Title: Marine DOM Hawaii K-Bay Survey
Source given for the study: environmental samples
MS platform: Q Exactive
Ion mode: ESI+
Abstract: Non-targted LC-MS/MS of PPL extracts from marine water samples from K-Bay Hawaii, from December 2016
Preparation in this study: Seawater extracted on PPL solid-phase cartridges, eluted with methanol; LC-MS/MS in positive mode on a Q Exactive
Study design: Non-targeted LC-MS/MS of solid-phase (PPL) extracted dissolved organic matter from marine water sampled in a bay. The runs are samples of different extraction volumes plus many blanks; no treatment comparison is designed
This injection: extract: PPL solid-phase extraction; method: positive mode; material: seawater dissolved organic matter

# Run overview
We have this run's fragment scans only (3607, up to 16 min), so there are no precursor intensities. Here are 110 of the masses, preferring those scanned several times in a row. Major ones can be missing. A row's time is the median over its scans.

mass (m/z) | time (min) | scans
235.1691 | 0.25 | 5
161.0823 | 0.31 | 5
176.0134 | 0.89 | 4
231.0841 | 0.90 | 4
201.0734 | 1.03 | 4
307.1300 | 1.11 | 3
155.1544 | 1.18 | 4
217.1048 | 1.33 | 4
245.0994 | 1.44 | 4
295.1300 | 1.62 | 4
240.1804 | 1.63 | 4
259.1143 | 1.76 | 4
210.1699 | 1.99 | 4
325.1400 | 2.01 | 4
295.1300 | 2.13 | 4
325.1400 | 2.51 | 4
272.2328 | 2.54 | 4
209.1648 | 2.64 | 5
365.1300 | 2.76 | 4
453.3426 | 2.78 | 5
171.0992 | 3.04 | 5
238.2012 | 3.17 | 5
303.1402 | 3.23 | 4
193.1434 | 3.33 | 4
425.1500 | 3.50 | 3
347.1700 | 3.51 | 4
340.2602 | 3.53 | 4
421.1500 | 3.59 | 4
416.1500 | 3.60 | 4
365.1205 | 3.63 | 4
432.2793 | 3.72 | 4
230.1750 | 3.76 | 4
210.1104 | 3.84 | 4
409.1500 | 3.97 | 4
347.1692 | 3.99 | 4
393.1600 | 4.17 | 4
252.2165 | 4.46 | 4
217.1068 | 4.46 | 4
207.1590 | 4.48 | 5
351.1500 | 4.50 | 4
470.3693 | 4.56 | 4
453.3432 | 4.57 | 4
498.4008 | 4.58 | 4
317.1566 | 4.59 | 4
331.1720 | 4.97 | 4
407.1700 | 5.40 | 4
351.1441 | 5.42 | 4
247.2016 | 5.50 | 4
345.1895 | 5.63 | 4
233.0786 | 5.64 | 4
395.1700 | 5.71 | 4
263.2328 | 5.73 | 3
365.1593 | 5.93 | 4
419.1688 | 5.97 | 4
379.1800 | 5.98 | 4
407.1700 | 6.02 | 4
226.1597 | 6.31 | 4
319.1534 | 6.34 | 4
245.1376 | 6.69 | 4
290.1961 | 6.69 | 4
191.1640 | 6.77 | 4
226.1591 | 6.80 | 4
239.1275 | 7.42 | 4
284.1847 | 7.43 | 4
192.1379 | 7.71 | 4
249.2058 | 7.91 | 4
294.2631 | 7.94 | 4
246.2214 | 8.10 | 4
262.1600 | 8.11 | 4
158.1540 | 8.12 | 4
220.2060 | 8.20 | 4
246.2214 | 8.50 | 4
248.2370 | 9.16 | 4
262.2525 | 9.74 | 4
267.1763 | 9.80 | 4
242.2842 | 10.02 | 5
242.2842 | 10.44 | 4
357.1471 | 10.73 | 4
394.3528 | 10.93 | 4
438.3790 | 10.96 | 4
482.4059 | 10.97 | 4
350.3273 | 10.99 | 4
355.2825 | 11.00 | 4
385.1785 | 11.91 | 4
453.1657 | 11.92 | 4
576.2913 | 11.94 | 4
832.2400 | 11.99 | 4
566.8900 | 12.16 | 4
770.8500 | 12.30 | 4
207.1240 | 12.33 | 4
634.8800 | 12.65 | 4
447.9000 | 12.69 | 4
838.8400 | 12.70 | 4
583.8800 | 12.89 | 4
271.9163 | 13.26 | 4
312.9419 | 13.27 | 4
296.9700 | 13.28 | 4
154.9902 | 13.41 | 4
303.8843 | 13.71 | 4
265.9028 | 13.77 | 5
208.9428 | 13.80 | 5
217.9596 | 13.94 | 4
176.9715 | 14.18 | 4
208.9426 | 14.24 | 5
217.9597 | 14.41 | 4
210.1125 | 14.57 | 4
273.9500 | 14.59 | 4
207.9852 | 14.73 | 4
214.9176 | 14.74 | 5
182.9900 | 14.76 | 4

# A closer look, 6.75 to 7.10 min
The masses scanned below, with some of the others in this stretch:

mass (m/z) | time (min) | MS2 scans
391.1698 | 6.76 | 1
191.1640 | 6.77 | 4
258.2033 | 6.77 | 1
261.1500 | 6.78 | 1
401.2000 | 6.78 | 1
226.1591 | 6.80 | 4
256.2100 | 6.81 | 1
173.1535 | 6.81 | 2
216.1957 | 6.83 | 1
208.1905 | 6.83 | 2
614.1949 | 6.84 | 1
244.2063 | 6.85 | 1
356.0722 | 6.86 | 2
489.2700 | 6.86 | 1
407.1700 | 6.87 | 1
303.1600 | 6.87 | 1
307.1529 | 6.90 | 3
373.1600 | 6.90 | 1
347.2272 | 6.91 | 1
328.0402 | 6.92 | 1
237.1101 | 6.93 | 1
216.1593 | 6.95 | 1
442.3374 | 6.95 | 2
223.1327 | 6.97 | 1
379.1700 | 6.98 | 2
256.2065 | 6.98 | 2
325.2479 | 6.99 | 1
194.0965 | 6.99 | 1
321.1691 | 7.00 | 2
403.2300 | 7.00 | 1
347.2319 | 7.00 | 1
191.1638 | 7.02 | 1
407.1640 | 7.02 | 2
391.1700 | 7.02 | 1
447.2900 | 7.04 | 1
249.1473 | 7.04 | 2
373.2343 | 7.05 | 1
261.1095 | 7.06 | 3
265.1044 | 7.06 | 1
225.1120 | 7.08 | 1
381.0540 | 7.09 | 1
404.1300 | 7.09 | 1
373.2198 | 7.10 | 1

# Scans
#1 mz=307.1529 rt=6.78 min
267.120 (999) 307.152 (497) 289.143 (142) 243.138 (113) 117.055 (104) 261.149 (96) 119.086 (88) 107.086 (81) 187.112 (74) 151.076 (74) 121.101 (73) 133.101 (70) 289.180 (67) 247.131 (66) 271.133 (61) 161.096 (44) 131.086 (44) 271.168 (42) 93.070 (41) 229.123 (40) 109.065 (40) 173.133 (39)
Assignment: Composition C17H23O5+; not identified further.

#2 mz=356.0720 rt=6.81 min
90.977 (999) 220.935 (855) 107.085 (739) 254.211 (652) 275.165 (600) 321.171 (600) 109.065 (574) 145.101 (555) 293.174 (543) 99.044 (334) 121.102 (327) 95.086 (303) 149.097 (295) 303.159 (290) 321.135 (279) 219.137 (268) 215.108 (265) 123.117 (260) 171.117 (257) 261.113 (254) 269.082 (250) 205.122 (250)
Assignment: Fragments with one fitting formula: 149.097 C10H13O+, 145.101 C11H13+, 123.117 C9H15+, 121.102 C9H13+, 107.085 C8H11+, 95.086 C7H11+. No formula scored well. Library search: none.

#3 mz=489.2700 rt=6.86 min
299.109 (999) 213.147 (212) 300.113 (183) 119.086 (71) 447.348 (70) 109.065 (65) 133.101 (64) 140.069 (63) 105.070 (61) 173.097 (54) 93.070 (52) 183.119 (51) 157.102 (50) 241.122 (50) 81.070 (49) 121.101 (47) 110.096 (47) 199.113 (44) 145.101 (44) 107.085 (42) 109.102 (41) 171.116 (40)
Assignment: Fragments with one fitting formula: 157.102 C12H13+, 133.101 C10H13+, 119.086 C9H11+, 105.070 C8H9+, 93.070 C7H9+. No formula scored well. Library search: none.

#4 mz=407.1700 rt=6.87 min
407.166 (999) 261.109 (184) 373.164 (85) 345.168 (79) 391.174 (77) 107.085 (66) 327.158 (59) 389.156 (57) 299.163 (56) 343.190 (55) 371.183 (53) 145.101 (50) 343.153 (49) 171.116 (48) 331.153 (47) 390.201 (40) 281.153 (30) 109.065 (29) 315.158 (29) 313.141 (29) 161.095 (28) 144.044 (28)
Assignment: Neutral losses: CH2O2 + H2O to 343.153. Fragments with one fitting formula: 145.101 C11H13+, 107.085 C8H11+. Formula candidates: C19H28NaO8+, score 0.15. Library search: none.

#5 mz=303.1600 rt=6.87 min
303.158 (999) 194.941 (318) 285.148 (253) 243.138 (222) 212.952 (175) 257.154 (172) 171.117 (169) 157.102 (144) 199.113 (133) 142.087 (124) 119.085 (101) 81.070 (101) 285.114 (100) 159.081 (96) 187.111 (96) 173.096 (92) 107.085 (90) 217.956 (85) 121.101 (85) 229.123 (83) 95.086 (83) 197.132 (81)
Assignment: Ion formula probably C18H23O4+.
Assigned peaks:
81.070 = C6H9+
95.086 = C7H11+
107.085 = C8H11+
119.085 = C9H11+
121.101 = C9H13+
157.102 = C12H13+
159.081 = C11H11O+
171.117 = C13H15+
173.096 = C12H13O+
187.111 = C13H15O+
197.132 = C15H17+
199.113 = C14H15O+
229.123 = C15H17O2+
243.138 = C16H19O2+
257.154 = C17H21O2+
285.148 = C18H21O3+
303.158 = C18H23O4+ (precursor)

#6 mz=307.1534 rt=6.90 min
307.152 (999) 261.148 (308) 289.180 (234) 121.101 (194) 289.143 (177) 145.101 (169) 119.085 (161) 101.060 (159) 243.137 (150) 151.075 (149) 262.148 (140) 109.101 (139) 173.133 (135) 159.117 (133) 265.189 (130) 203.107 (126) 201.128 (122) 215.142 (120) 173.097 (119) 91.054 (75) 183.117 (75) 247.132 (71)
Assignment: Ion C17H23O5+, likely [M+H]+ of C17H22O5; structure open.
Assigned peaks:
91.054 = C7H7+
101.060 = C5H9O2+
109.101 = C8H13+
119.085 = C9H11+
121.101 = C9H13+
145.101 = C11H13+
151.075 = C9H11O2+
159.117 = C12H15+
173.097 = C12H13O+
173.133 = C13H17+
183.117 = C14H15+
201.128 = C14H17O+
203.107 = C13H15O2+
215.142 = C15H19O+
243.137 = C16H19O2+
247.132 = C15H19O3+
261.148 = C16H21O3+
289.143 = C17H21O4+
307.152 = C17H23O5+ (precursor)

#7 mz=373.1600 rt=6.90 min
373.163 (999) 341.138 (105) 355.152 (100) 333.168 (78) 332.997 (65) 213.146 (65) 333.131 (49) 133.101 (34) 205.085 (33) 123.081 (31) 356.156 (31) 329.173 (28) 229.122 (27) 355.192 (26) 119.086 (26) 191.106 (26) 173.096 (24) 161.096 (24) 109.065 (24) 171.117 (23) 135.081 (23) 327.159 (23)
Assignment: Fragments with one fitting formula: 171.117 C13H15+, 133.101 C10H13+, 119.086 C9H11+. Formula candidates: C19H26NaO6+, score 0.31; C16H30KO7+, score 0.17. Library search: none.

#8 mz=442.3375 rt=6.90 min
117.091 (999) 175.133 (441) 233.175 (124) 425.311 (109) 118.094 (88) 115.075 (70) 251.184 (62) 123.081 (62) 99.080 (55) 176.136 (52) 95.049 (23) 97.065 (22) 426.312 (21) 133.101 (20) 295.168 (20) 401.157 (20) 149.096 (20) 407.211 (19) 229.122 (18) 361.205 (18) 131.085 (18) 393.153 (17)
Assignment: Likely PPG (7), CC(O)COC(C)COC(C)COC(C)COC(C)COC(C)COC(C)CO (C21H44O8, [M+NH4]+).
Structure candidates for C21H44O8 [M+NH4]+, most likely first:
0.73 PPG (7), CC(O)COC(C)COC(C)COC(C)COC(C)COC(C)COC(C)CO
0.04 CC(O)COCC(C)OCC(C)OCC(C)OCC(C)OCC(C)OCC(C)O
0.23 something else
Assigned peaks:
99.080 = C6H11O+
115.075 = C6H11O2+
117.091 = C6H13O2+
123.081 = C8H11O+
175.133 = C9H19O3+
233.175 = C12H25O4+
251.184 = C12H27O5+
425.311 = C21H45O8+

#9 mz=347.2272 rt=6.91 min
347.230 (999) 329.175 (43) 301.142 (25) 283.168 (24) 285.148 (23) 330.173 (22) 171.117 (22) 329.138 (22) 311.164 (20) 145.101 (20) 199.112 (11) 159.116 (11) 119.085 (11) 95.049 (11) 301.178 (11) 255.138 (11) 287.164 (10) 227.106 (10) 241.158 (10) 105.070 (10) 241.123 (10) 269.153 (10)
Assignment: Fragments with one fitting formula: 171.117 C13H15+, 145.101 C11H13+, 119.085 C9H11+, 105.070 C8H9+. No formula scored well. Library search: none.

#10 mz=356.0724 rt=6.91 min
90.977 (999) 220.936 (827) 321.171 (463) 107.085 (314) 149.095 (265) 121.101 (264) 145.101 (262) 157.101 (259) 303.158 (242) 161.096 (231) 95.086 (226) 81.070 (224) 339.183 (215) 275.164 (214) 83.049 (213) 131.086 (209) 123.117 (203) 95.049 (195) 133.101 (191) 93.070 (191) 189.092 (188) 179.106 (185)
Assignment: Fragments with one fitting formula: 145.101 C11H13+, 133.101 C10H13+, 131.086 C10H11+, 123.117 C9H15+, 121.101 C9H13+, 107.085 C8H11+, 95.086 C7H11+, 93.070 C7H9+, 81.070 C6H9+. No formula scored well. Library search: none.

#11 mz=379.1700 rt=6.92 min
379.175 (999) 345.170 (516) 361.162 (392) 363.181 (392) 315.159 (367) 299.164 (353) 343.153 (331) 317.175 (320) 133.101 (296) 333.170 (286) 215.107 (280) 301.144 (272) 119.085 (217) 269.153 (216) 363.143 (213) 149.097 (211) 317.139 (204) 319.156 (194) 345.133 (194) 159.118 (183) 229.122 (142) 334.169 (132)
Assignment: Ion formula probably C18H28NaO7+.
Assigned peaks:
119.085 = C9H11+
133.101 = C10H13+
149.097 = C10H13O+
159.118 = C12H15+
229.122 = C15H17O2+
269.153 = C16H22NaO2+
299.164 = C17H24NaO3+
301.144 = C18H21O4+
315.159 = C17H24NaO4+
361.162 = C18H26NaO6+
363.143 = C17H24NaO7+
379.175 = C18H28NaO7+ (precursor)

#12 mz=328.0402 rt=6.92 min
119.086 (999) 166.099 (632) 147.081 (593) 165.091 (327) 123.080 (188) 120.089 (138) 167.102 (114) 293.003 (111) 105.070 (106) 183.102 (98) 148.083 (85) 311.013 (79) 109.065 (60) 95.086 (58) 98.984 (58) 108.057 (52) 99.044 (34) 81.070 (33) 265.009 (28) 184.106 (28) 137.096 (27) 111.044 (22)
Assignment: Neutral losses: H2O + NH3 to 293.003. Fragments with one fitting formula: 119.086 C9H11+, 105.070 C8H9+, 95.086 C7H11+. No formula scored well. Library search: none.

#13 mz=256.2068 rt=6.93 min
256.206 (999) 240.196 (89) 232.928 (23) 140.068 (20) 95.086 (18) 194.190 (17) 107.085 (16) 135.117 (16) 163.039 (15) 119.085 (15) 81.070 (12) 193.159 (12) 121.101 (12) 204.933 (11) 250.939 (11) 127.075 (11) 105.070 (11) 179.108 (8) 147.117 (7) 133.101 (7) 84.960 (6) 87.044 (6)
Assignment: Fragments with one fitting formula: 147.117 C11H15+, 135.117 C10H15+, 133.101 C10H13+, 121.101 C9H13+, 119.085 C9H11+, 107.085 C8H11+, 105.070 C8H9+, 95.086 C7H11+, 81.070 C6H9+. No formula scored well. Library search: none.

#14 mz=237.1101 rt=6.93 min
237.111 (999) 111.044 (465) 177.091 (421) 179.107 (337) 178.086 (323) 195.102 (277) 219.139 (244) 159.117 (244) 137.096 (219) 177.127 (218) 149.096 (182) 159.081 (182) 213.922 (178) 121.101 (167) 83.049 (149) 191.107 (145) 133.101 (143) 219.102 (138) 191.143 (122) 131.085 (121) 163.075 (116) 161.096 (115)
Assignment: Ion C13H17O4+, likely [M+H]+ of C13H16O4; structure open.
Structure candidates for C13H16O4 [M+H]+, most likely first:
0.21 CC1(C)CC(=O)C2=C(C1)OC1OC(=O)CC21C
0.07 CC1(C)CC(=O)C2=C(C1)OC1(C)OC(=O)CC21
0.72 something else
Assigned peaks:
83.049 = C5H7O+
111.044 = C6H7O2+
121.101 = C9H13+
131.085 = C10H11+
133.101 = C10H13+
137.096 = C9H13O+
149.096 = C10H13O+
159.081 = C11H11O+
159.117 = C12H15+
161.096 = C11H13O+
163.075 = C10H11O2+
177.091 = C11H13O2+
179.107 = C11H15O2+
191.107 = C12H15O2+
195.102 = C11H15O3+
219.102 = C13H15O3+
237.111 = C13H17O4+ (precursor)

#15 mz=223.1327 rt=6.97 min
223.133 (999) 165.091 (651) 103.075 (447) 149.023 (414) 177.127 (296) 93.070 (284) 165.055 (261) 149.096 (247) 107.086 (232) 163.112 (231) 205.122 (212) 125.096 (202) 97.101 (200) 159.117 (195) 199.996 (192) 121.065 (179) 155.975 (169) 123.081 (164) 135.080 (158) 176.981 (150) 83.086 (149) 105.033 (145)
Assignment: Ion C13H19O3+, likely [M+H]+ of C13H18O3; structure open.
Assigned peaks:
83.086 = C6H11+
93.070 = C7H9+
97.101 = C7H13+
103.075 = C5H11O2+
105.033 = C7H5O+
107.086 = C8H11+
121.065 = C8H9O+
123.081 = C8H11O+
125.096 = C8H13O+
135.080 = C9H11O+
149.096 = C10H13O+
159.117 = C12H15+
163.112 = C11H15O+
165.055 = C9H9O3+
165.091 = C10H13O2+
177.127 = C12H17O+
205.122 = C13H17O2+
223.133 = C13H19O3+ (precursor)

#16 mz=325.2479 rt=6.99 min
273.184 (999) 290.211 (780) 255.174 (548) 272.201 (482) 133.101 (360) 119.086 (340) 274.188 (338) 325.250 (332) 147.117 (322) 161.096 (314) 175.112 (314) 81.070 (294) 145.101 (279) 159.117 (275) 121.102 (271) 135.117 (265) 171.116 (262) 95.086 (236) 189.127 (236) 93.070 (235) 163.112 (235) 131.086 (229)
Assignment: Ion formula probably C18H33N2O3+. This spectrum alone may not be enough to confirm it.
Assigned peaks:
81.070 = C6H9+
93.070 = C7H9+
95.086 = C7H11+
119.086 = C9H11+
121.102 = C9H13+
131.086 = C10H11+
133.101 = C10H13+
135.117 = C10H15+
145.101 = C11H13+
147.117 = C11H15+
159.117 = C12H15+
161.096 = C11H13O+
163.112 = C11H15O+
171.116 = C13H15+
175.112 = C12H15O+
272.201 = C18H26NO+
290.211 = C18H28NO2+
325.250 = C18H33N2O3+ (precursor)

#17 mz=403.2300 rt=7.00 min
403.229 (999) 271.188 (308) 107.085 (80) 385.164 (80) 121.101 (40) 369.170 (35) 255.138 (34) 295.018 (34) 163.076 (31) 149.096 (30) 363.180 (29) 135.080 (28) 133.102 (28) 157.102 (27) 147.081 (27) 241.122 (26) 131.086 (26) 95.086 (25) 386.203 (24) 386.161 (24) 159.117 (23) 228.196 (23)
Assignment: Neutral losses: C5H8O4 to 271.188. Fragments with one fitting formula: 159.117 C12H15+, 157.102 C12H13+, 133.102 C10H13+, 131.086 C10H11+, 121.101 C9H13+, 107.085 C8H11+, 95.086 C7H11+. No formula scored well. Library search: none.

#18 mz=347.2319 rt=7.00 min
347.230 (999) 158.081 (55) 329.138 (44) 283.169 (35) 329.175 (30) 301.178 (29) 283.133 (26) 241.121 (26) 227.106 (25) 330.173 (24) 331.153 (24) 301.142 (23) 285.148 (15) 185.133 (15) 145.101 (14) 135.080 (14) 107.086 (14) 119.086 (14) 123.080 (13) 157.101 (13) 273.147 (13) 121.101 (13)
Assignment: Fragments with one fitting formula: 157.101 C12H13+, 145.101 C11H13+, 121.101 C9H13+, 119.086 C9H11+, 107.086 C8H11+. No formula scored well. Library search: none.

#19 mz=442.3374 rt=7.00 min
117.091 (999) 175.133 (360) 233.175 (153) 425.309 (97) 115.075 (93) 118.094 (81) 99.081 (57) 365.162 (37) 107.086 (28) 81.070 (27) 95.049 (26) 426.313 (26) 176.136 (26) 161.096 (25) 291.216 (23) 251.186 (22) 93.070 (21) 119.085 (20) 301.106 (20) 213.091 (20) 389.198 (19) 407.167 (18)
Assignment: Likely PPG (7), CC(O)COC(C)COC(C)COC(C)COC(C)COC(C)COC(C)CO (C21H44O8, [M+NH4]+).
Structure candidates for C21H44O8 [M+NH4]+, most likely first:
0.73 PPG (7), CC(O)COC(C)COC(C)COC(C)COC(C)COC(C)COC(C)CO
0.04 CC(O)COCC(C)OCC(C)OCC(C)OCC(C)OCC(C)OCC(C)O
0.23 something else
Assigned peaks:
99.081 = C6H11O+
115.075 = C6H11O2+
117.091 = C6H13O2+
175.133 = C9H19O3+
233.175 = C12H25O4+
425.309 = C21H45O8+

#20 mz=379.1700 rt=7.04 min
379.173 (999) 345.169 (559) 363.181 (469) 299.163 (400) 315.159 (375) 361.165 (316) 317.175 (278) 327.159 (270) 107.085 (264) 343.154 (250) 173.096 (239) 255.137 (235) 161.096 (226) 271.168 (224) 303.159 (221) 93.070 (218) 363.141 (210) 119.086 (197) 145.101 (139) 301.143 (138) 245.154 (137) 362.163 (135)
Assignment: Reads as calcium adduct ion (CaC15H33NO5S+).

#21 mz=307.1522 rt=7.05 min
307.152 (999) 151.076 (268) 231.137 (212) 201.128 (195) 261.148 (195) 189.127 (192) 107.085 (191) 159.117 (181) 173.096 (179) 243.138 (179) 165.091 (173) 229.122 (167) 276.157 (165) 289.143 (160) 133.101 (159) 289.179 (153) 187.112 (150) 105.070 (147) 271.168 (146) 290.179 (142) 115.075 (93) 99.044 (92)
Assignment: Ion formula probably C17H23O5+.
Assigned peaks:
99.044 = C5H7O2+
105.070 = C8H9+
107.085 = C8H11+
115.075 = C6H11O2+
133.101 = C10H13+
151.076 = C9H11O2+
159.117 = C12H15+
165.091 = C10H13O2+
173.096 = C12H13O+
187.112 = C13H15O+
189.127 = C13H17O+
201.128 = C14H17O+
229.122 = C15H17O2+
231.137 = C15H19O2+
243.138 = C16H19O2+
261.148 = C16H21O3+
289.143 = C17H21O4+
307.152 = C17H23O5+ (precursor)

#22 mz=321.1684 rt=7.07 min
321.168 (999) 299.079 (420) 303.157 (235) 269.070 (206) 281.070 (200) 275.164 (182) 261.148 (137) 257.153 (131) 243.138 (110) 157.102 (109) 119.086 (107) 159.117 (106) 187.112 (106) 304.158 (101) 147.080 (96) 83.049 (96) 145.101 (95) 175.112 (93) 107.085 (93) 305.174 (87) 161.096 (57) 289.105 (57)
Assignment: Ion formula probably C18H25O5+.
Assigned peaks:
83.049 = C5H7O+
107.085 = C8H11+
119.086 = C9H11+
145.101 = C11H13+
147.080 = C10H11O+
157.102 = C12H13+
159.117 = C12H15+
161.096 = C11H13O+
175.112 = C12H15O+
187.112 = C13H15O+
243.138 = C16H19O2+
257.153 = C17H21O2+
261.148 = C16H21O3+
275.164 = C17H23O3+
303.157 = C18H23O4+
321.168 = C18H25O5+ (precursor)

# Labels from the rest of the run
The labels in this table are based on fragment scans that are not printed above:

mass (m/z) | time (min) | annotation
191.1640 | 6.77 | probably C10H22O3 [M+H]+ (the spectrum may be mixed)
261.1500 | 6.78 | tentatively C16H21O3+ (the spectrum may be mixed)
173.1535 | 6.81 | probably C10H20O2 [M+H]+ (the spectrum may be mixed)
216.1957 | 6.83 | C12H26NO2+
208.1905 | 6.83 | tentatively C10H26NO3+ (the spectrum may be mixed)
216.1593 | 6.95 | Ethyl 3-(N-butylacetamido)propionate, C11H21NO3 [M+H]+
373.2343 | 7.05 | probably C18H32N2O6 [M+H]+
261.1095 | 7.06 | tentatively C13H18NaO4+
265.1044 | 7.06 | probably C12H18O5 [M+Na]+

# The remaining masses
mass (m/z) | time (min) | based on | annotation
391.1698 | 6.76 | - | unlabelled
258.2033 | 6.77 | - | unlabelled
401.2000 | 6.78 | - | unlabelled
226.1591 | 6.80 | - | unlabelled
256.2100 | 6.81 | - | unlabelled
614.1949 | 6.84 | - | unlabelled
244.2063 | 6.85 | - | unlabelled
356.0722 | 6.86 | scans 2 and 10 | unlabelled
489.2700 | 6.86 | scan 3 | unlabelled
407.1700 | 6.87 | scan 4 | unlabelled
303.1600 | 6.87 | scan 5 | tentatively C18H23O4+
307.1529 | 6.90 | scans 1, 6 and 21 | probably C17H22O5 [M+H]+
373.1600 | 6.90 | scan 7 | unlabelled
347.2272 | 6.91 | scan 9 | unlabelled
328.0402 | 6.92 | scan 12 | unlabelled
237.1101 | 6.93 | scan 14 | probably C13H16O4 [M+H]+
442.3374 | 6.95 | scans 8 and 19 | likely PPG (7), C21H44O8 [M+NH4]+, usually a lab contaminant
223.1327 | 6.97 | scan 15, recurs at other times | probably C13H18O3 [M+H]+ (perhaps background, or a peak's tail)
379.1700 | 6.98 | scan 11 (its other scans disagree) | tentatively C18H28NaO7+
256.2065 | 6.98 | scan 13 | unlabelled
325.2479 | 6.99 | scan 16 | tentatively C18H33N2O3+
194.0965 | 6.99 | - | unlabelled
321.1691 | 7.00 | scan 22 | tentatively C18H25O5+
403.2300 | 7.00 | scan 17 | unlabelled
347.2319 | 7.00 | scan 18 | unlabelled
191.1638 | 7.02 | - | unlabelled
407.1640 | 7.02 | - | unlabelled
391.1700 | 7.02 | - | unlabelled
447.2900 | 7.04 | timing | probably [M+Na]+ of the molecule that gives 442.3374 (likely PPG (7)), usually a lab contaminant
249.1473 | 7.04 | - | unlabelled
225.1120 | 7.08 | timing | probably [M+H-H2O]+ of the molecule that gives 265.1044 (C12H18O5)
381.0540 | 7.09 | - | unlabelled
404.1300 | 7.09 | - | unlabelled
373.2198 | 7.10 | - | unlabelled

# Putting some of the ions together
- At 6.95 min, 2 masses probably come from one molecule, likely PPG (7) (C21H44O8), usually a lab contaminant: 442.3374 [M+NH4]+ and 447.2900 [M+Na]+.
- At 7.06 min, 2 masses probably come from one molecule, C12H18O5: 265.1044 [M+Na]+ and 225.1120 [M+H-H2O]+.